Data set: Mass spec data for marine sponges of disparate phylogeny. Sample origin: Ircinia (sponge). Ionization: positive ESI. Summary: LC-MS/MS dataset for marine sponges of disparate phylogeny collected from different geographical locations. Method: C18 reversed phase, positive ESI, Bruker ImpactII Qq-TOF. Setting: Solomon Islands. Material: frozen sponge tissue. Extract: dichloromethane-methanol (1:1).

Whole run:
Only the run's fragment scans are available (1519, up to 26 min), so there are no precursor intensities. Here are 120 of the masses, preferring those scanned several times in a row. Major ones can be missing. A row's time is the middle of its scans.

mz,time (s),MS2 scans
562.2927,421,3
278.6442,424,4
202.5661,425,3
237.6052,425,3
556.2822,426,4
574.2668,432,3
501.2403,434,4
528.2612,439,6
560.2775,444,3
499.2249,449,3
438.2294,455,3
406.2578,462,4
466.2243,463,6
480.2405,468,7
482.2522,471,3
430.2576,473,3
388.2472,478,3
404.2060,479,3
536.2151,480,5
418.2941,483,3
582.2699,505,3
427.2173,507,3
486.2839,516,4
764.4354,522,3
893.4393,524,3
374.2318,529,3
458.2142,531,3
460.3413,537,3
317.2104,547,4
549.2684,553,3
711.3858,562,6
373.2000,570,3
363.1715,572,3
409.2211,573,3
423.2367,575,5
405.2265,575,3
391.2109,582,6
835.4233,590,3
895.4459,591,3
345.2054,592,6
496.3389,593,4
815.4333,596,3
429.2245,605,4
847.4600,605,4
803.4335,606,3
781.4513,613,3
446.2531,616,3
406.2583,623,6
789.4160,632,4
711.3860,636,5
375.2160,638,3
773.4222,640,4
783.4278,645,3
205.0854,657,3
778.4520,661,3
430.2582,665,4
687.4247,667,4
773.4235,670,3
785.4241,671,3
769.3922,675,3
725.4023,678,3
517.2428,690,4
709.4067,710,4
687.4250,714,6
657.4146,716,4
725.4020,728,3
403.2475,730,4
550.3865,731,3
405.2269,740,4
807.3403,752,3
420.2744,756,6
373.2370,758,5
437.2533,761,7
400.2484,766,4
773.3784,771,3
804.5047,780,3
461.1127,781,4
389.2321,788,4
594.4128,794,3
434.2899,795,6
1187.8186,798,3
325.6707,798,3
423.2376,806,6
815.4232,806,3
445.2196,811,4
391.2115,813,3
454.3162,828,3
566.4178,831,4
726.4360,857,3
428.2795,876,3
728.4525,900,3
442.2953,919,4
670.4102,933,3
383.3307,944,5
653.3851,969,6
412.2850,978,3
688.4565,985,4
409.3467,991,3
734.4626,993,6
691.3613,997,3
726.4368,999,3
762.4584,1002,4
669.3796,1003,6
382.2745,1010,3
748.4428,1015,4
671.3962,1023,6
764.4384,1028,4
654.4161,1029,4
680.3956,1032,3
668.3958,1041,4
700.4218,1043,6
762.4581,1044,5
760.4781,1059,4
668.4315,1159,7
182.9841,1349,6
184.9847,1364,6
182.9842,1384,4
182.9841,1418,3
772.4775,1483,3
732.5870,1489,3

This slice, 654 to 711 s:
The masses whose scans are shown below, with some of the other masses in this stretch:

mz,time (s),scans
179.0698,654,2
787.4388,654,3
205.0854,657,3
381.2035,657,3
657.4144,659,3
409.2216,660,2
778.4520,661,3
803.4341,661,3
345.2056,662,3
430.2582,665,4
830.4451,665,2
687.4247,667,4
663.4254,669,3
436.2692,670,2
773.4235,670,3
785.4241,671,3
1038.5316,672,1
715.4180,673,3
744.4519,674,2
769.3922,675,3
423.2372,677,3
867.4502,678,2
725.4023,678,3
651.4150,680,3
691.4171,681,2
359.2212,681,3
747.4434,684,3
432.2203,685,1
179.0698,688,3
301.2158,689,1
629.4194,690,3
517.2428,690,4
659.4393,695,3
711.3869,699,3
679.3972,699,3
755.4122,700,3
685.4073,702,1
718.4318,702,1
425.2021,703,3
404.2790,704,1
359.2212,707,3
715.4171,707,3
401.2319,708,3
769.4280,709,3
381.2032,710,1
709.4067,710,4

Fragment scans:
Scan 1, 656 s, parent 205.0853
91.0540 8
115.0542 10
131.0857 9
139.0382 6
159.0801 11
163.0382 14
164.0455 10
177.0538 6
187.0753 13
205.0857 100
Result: The ion is C12H13O3+. Confidence 1.00.
Assigned peaks:
  205.0857 precursor
  187.0753 C12H11O2+ (H2O lost)
  177.0538 C10H9O3+ (C2H4 lost)
  163.0382 C9H7O3+ (C3H6 lost)
  159.0801 C11H11O+ (CH2O2 lost)
  139.0382 C7H7O3+ (C5H6 lost)
  131.0857 C10H11+ (C2H2O3 lost)
  115.0542 C9H7+ (C3H6O3 lost)
  91.0540 C7H7+

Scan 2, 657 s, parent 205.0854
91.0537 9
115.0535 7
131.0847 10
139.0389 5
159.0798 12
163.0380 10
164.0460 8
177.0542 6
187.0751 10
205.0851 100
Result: The ion is C12H13O3+. Confidence 1.00.
Assigned peaks:
  205.0851 precursor
  187.0751 C12H11O2+ (H2O lost)
  177.0542 C10H9O3+ (C2H4 lost)
  163.0380 C9H7O3+ (C3H6 lost)
  159.0798 C11H11O+ (CH2O2 lost)
  139.0389 C7H7O3+ (C5H6 lost)
  131.0847 C10H11+ (C2H2O3 lost)
  115.0535 C9H7+ (C3H6O3 lost)
  91.0537 C7H7+

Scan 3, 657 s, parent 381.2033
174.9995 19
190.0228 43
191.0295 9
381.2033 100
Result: Tentative composition C22H30NaO4+. Confidence 0.84.
Assigned peaks:
  381.2033 precursor
  174.9995 C7H4NaO4+
Structure candidates for C22H30O4 [M+Na]+, most likely first:
  COC1=CC(=O)C(O)=C(CC=C(C)CCC2=C(C)CCCC2(C)C)C1=O: 0.07
  COC1=CC(=O)C(O)=C(CC=C(C)CCC=C(C)CCC=C(C)C)C1=O: 0.04
  something else: 0.89

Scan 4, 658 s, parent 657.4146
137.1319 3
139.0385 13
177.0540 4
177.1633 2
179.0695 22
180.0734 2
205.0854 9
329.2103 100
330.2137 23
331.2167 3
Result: The ion is C42H57O6+. Confidence 0.96.
Assigned peaks:
  329.2103 C21H29O3+
  205.0854 C12H13O3+
  179.0695 C10H11O3+
  139.0385 C7H7O3+

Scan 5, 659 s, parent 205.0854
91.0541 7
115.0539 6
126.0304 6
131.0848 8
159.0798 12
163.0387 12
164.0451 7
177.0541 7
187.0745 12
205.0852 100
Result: The ion is C12H13O3+. Confidence 1.00.
Assigned peaks:
  205.0852 precursor
  187.0745 C12H11O2+ (H2O lost)
  177.0541 C10H9O3+ (C2H4 lost)
  163.0387 C9H7O3+ (C3H6 lost)
  159.0798 C11H11O+ (CH2O2 lost)
  131.0848 C10H11+ (C2H2O3 lost)
  115.0539 C9H7+ (C3H6O3 lost)
  91.0541 C7H7+

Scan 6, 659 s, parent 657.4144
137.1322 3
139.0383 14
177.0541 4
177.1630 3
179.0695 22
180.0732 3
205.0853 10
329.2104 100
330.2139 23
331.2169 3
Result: The ion is C42H57O6+. Confidence 0.96.
Assigned peaks:
  329.2104 C21H29O3+
  205.0853 C12H13O3+
  179.0695 C10H11O3+
  139.0383 C7H7O3+

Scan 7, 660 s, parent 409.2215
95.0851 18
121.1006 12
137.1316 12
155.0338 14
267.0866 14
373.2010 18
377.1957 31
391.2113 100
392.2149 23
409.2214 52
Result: C22H33O7+; most likely C22H32O7 as [M+H]+. No structure assigned. Confidence 0.79.
Assigned peaks:
  409.2214 precursor
  391.2113 C22H31O6+ (H2O lost)
  377.1957 C21H29O6+ (CH4O lost)
  373.2010 C22H29O5+ (2 H2O lost)
  267.0866 C13H15O6+
  155.0338 C7H7O4+
  121.1006 C9H13+
  95.0851 C7H11+

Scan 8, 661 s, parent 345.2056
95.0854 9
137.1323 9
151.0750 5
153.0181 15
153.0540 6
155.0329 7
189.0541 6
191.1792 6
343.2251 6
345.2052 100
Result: C21H29O4+; most likely C21H28O4 as [M+H]+. No structure assigned. Confidence 0.86.
Assigned peaks:
  345.2052 precursor
  191.1792 C14H23+
  189.0541 C11H9O3+
  155.0329 C7H7O4+
  153.0540 C8H9O3+
  153.0181 C7H5O4+
  151.0750 C9H11O2+
  95.0854 C7H11+

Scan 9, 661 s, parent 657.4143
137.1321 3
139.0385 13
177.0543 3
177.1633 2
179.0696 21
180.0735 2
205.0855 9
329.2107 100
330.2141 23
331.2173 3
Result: The ion is C42H57O6+. Confidence 0.96.
Assigned peaks:
  329.2107 C21H29O3+
  205.0855 C12H13O3+
  179.0696 C10H11O3+
  139.0385 C7H7O3+

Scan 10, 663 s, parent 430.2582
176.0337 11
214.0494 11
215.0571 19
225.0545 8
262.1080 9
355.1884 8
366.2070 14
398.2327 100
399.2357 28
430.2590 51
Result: C25H36NO5+; most likely C25H35NO5 as [M+H]+. No structure assigned. Confidence 0.95.
Assigned peaks:
  430.2590 precursor
  398.2327 C24H32NO4+ (CH4O lost)
  366.2070 C23H28NO3+
  355.1884 C22H27O4+ (C3H9NO lost)
  262.1080 C14H16NO4+
  225.0545 C14H9O3+
  214.0494 C12H8NO3+
  176.0337 C9H6NO3+

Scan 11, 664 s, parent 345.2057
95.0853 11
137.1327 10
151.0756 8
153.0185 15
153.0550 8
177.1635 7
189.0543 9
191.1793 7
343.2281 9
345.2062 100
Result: C21H29O4+; most likely C21H28O4 as [M+H]+. No structure assigned. Confidence 0.87.
Assigned peaks:
  345.2062 precursor
  191.1793 C14H23+
  189.0543 C11H9O3+
  153.0550 C8H9O3+
  153.0185 C7H5O4+
  151.0756 C9H11O2+
  95.0853 C7H11+

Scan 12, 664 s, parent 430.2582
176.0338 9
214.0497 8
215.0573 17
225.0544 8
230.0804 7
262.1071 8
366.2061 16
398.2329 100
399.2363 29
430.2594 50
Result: C25H36NO5+; most likely C25H35NO5 as [M+H]+. No structure assigned. Confidence 0.95.
Assigned peaks:
  430.2594 precursor
  398.2329 C24H32NO4+ (CH4O lost)
  366.2061 C23H28NO3+
  262.1071 C14H16NO4+
  230.0804 C13H12NO3+
  225.0544 C14H9O3+
  214.0497 C12H8NO3+
  176.0338 C9H6NO3+

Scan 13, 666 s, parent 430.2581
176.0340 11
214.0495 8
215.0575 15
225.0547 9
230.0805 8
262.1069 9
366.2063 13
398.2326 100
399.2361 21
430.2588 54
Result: C25H36NO5+; most likely C25H35NO5 as [M+H]+. No structure assigned. Confidence 0.95.
Assigned peaks:
  430.2588 precursor
  398.2326 C24H32NO4+ (CH4O lost)
  366.2063 C23H28NO3+
  262.1069 C14H16NO4+
  230.0805 C13H12NO3+
  225.0547 C14H9O3+
  214.0495 C12H8NO3+
  176.0340 C9H6NO3+

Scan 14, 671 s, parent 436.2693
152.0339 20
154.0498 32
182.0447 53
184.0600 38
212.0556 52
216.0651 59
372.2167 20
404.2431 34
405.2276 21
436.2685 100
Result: C24H38NO6+; most likely C24H37NO6 as [M+H]+. No structure assigned. Confidence 0.79.
Assigned peaks:
  436.2685 precursor
  405.2276 C23H33O6+ (CH5N lost)
  404.2431 C23H34NO5+ (CH4O lost)
  372.2167 C22H30NO4+
  216.0651 C12H10NO3+
  212.0556 C9H10NO5+
  184.0600 C8H10NO4+
  182.0447 C8H8NO4+
  154.0498 C7H8NO3+
  152.0339 C7H6NO3+

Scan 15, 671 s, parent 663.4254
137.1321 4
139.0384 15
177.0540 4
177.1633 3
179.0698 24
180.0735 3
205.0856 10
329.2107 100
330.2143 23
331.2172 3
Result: Tentative composition C41H59O7+. Confidence 0.51.
Assigned peaks:
  329.2107 C21H29O3+
  205.0856 C12H13O3+
  179.0698 C10H11O3+
  139.0384 C7H7O3+

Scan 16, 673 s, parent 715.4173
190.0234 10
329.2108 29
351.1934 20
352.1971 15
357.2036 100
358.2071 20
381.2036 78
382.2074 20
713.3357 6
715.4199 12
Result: Tentative composition C42H60NaO8+. Confidence 0.67.

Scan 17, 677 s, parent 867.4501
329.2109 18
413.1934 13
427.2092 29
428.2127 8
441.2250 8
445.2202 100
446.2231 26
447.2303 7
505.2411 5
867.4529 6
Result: Tentative composition C46H68NaO14+. Confidence 0.51.

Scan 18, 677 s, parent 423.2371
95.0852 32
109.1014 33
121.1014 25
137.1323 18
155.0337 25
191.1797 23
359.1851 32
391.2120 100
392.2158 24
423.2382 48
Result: C23H35O7+; most likely C23H34O7 as [M+H]+. No structure assigned. Confidence 0.89.
Assigned peaks:
  423.2382 precursor
  391.2120 C22H31O6+ (CH4O lost)
  359.1851 C21H27O5+
  191.1797 C14H23+
  155.0337 C7H7O4+
  121.1014 C9H13+
  109.1014 C8H13+
  95.0852 C7H11+

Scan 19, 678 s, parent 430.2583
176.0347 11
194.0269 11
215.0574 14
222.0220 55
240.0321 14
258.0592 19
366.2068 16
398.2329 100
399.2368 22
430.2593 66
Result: C25H36NO5+; most likely C25H35NO5 as [M+H]+. No structure assigned. Confidence 0.91.
Assigned peaks:
  430.2593 precursor
  398.2329 C24H32NO4+ (CH4O lost)
  366.2068 C23H28NO3+
  176.0347 C9H6NO3+

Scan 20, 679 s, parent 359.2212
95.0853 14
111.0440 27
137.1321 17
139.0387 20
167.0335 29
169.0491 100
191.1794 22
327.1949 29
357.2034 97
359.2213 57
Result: C22H31O4+; most likely C22H30O4 as [M+H]+. No structure assigned. Confidence 0.97.
Assigned peaks:
  359.2213 precursor
  327.1949 C21H27O3+ (CH4O lost)
  191.1794 C14H23+
  169.0491 C8H9O4+
  167.0335 C8H7O4+
  139.0387 C7H7O3+
  111.0440 C6H7O2+
  95.0853 C7H11+

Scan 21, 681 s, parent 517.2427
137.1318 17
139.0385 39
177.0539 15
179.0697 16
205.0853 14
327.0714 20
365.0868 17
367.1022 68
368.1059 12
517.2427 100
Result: Candidate ion formulas, none certain: C28H37O9+ 0.31. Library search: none.

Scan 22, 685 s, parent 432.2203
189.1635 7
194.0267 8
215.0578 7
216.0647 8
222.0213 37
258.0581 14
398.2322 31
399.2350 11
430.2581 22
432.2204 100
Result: Neutral losses: H2S to 398.2322. No confident formula. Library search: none.

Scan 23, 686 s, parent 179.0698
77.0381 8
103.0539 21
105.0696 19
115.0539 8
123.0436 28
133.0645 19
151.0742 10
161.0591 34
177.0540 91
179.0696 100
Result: The ion is C10H11O3+. Confidence 1.00.
Assigned peaks:
  179.0696 precursor
  161.0591 C10H9O2+ (H2O lost)
  151.0742 C9H11O2+ (CO lost)
  133.0645 C9H9O+ (CH2O2 lost)
  123.0436 C7H7O2+ (C3H4O lost)
  115.0539 C9H7+ (CH2O2 + H2O lost)
  105.0696 C8H9+ (C2H2O3 lost)
  103.0539 C8H7+ (C2H4O3 lost)
  77.0381 C6H5+

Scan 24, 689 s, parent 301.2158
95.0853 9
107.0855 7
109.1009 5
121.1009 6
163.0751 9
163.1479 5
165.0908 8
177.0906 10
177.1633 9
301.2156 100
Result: The ion is C20H29O2+. Confidence 1.00.
Assigned peaks:
  301.2156 precursor
  177.0906 C11H13O2+
  165.0908 C10H13O2+
  163.1479 C12H19+
  163.0751 C10H11O2+
  121.1009 C9H13+
  109.1009 C8H13+
  107.0855 C8H11+
  95.0853 C7H11+

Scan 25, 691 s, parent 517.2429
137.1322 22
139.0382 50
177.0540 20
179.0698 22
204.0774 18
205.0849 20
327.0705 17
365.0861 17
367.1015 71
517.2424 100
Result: Candidate ion formulas, none certain: C28H37O9+ 0.33. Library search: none.

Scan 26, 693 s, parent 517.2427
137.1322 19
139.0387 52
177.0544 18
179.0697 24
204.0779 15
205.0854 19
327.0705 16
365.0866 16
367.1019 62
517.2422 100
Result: Candidate ion formulas, none certain: C28H37O9+ 0.32. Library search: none.

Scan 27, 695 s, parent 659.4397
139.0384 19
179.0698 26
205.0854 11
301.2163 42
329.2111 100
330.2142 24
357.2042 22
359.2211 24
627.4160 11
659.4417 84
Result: Neutral losses: CH4O to 627.4160. No confident formula. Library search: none.

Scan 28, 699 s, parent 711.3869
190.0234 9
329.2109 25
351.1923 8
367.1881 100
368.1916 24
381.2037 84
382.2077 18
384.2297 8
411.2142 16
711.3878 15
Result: The ion is C42H56NaO8+. This scan alone may not settle the call. Confidence 0.96.

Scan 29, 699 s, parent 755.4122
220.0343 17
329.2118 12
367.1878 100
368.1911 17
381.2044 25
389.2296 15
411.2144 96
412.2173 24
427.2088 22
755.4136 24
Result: Candidate ion formulas, none certain: C39H64O12P+ 0.12. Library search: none.

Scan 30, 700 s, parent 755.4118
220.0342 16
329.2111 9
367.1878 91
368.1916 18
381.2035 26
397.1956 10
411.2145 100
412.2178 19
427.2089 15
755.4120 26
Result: Candidate ion formulas, none certain: C39H64O12P+ 0.09. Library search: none.

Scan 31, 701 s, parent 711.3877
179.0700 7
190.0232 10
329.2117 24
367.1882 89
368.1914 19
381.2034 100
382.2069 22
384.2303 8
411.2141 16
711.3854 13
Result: The ion is C42H56NaO8+. This scan alone may not settle the call. Confidence 0.94.
Assigned peaks:
  711.3854 precursor
  329.2117 C21H29O3+
  179.0700 C10H11O3+

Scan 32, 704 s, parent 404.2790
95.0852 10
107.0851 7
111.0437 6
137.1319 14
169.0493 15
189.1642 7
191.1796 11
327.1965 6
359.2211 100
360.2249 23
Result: Tentative composition C24H38NO4+. Confidence 0.51.
Assigned peaks:
  359.2211 C22H31O4+ (C2H7N lost)
  327.1965 C21H27O3+
  191.1796 C14H23+
  189.1642 C14H21+
  169.0493 C8H9O4+
  111.0437 C6H7O2+
  107.0851 C8H11+
  95.0852 C7H11+

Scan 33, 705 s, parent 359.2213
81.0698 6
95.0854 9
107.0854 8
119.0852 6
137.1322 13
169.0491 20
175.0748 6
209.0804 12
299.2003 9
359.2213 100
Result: C22H31O4+; most likely C22H30O4 as [M+H]+. No structure assigned. Confidence 0.86.
Assigned peaks:
  359.2213 precursor
  299.2003 C20H27O2+ (C2H4O2 lost)
  209.0804 C11H13O4+
  175.0748 C11H11O2+
  169.0491 C8H9O4+
  119.0852 C9H11+
  107.0854 C8H11+
  95.0854 C7H11+
  81.0698 C6H9+

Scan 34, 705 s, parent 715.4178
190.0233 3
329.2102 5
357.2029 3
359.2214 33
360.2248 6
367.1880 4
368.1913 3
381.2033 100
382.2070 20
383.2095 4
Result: Tentative composition C42H60NaO8+. Confidence 0.67.

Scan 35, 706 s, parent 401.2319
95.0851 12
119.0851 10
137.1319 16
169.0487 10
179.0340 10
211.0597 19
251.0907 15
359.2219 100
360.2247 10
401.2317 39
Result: C24H33O5+; most likely C24H32O5 as [M+H]+. No structure assigned. Confidence 0.89.
Assigned peaks:
  401.2317 precursor
  359.2219 C22H31O4+ (C2H2O lost)
  251.0907 C13H15O5+
  211.0597 C10H11O5+
  179.0340 C9H7O4+
  169.0487 C8H9O4+
  119.0851 C9H11+
  95.0851 C7H11+

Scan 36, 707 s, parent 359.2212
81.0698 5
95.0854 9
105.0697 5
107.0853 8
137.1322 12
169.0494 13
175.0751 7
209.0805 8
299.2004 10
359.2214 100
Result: C22H31O4+; most likely C22H30O4 as [M+H]+. No structure assigned. Confidence 0.86.
Assigned peaks:
  359.2214 precursor
  299.2004 C20H27O2+ (C2H4O2 lost)
  209.0805 C11H13O4+
  175.0751 C11H11O2+
  169.0494 C8H9O4+
  107.0853 C8H11+
  105.0697 C8H9+
  95.0854 C7H11+
  81.0698 C6H9+

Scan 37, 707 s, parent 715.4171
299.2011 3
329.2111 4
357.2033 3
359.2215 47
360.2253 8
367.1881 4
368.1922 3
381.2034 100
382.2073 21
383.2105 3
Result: Tentative composition C42H60NaO8+. Confidence 0.67.

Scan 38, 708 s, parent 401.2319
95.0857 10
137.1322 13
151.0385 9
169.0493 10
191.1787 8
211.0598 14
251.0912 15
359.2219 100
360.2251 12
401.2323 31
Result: C24H33O5+; most likely C24H32O5 as [M+H]+. No structure assigned. Confidence 0.89.
Assigned peaks:
  401.2323 precursor
  359.2219 C22H31O4+ (C2H2O lost)
  251.0912 C13H15O5+
  211.0598 C10H11O5+
  191.1787 C14H23+
  169.0493 C8H9O4+
  151.0385 C8H7O3+
  95.0857 C7H11+

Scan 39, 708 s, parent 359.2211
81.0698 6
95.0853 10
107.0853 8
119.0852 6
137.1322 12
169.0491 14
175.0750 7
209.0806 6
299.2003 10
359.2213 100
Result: C22H31O4+; most likely C22H30O4 as [M+H]+. No structure assigned. Confidence 0.86.
Assigned peaks:
  359.2213 precursor
  299.2003 C20H27O2+ (C2H4O2 lost)
  209.0806 C11H13O4+
  175.0750 C11H11O2+
  169.0491 C8H9O4+
  119.0852 C9H11+
  107.0853 C8H11+
  95.0853 C7H11+
  81.0698 C6H9+

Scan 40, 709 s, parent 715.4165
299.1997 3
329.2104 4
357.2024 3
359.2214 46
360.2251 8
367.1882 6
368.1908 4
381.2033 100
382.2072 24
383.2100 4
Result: Tentative composition C42H60NaO8+. Confidence 0.67.

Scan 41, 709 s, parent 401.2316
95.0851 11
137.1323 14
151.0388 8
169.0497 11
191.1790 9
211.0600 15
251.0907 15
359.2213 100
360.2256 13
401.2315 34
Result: C24H33O5+; most likely C24H32O5 as [M+H]+. No structure assigned. Confidence 0.89.
Assigned peaks:
  401.2315 precursor
  359.2213 C22H31O4+ (C2H2O lost)
  251.0907 C13H15O5+
  211.0600 C10H11O5+
  191.1790 C14H23+
  169.0497 C8H9O4+
  151.0388 C8H7O3+
  95.0851 C7H11+

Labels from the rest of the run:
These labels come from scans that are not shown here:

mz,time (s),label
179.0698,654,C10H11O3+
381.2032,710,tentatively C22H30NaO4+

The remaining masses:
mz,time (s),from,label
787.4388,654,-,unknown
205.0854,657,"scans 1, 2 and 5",C12H13O3+
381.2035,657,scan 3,tentatively C22H30NaO4+
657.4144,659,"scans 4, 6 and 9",C42H57O6+
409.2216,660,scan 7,probably C22H32O7 [M+H]+
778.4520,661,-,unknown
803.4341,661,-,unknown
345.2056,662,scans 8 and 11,probably C21H28O4 [M+H]+
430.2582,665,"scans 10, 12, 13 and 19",probably C25H35NO5 [M+H]+
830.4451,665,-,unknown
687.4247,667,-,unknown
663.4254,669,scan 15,tentatively C41H59O7+
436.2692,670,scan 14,probably C24H37NO6 [M+H]+
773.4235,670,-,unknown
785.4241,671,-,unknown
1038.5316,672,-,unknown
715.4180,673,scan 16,tentatively C42H60NaO8+
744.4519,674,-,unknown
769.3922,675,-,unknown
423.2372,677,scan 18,probably C23H34O7 [M+H]+
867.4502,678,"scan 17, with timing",probably [2M+Na]+ of the molecule that gives 423.2372 (C23H34O7)
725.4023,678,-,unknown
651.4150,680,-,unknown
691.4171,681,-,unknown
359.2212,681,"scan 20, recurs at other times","probably C22H30O4 [M+H]+ (perhaps background, or a peak's tail)"
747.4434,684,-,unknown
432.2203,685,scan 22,unknown
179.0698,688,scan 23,C10H11O3+
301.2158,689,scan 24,C20H29O2+
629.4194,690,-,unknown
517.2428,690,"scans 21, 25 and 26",unknown
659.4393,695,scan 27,unknown
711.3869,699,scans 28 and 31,probably C42H56NaO8+
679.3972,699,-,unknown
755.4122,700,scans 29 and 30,unknown
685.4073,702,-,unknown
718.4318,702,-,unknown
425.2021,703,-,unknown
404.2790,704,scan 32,tentatively C24H38NO4+
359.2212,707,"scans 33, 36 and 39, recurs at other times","probably C22H30O4 [M+H]+ (perhaps background, or a peak's tail)"
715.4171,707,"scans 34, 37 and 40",tentatively C42H60NaO8+
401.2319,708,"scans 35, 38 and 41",probably C24H32O5 [M+H]+
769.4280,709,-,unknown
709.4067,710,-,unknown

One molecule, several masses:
- At 677 s, 2 masses probably come from one molecule, C23H34O7: 423.2372 [M+H]+ and 867.4502 [2M+Na]+.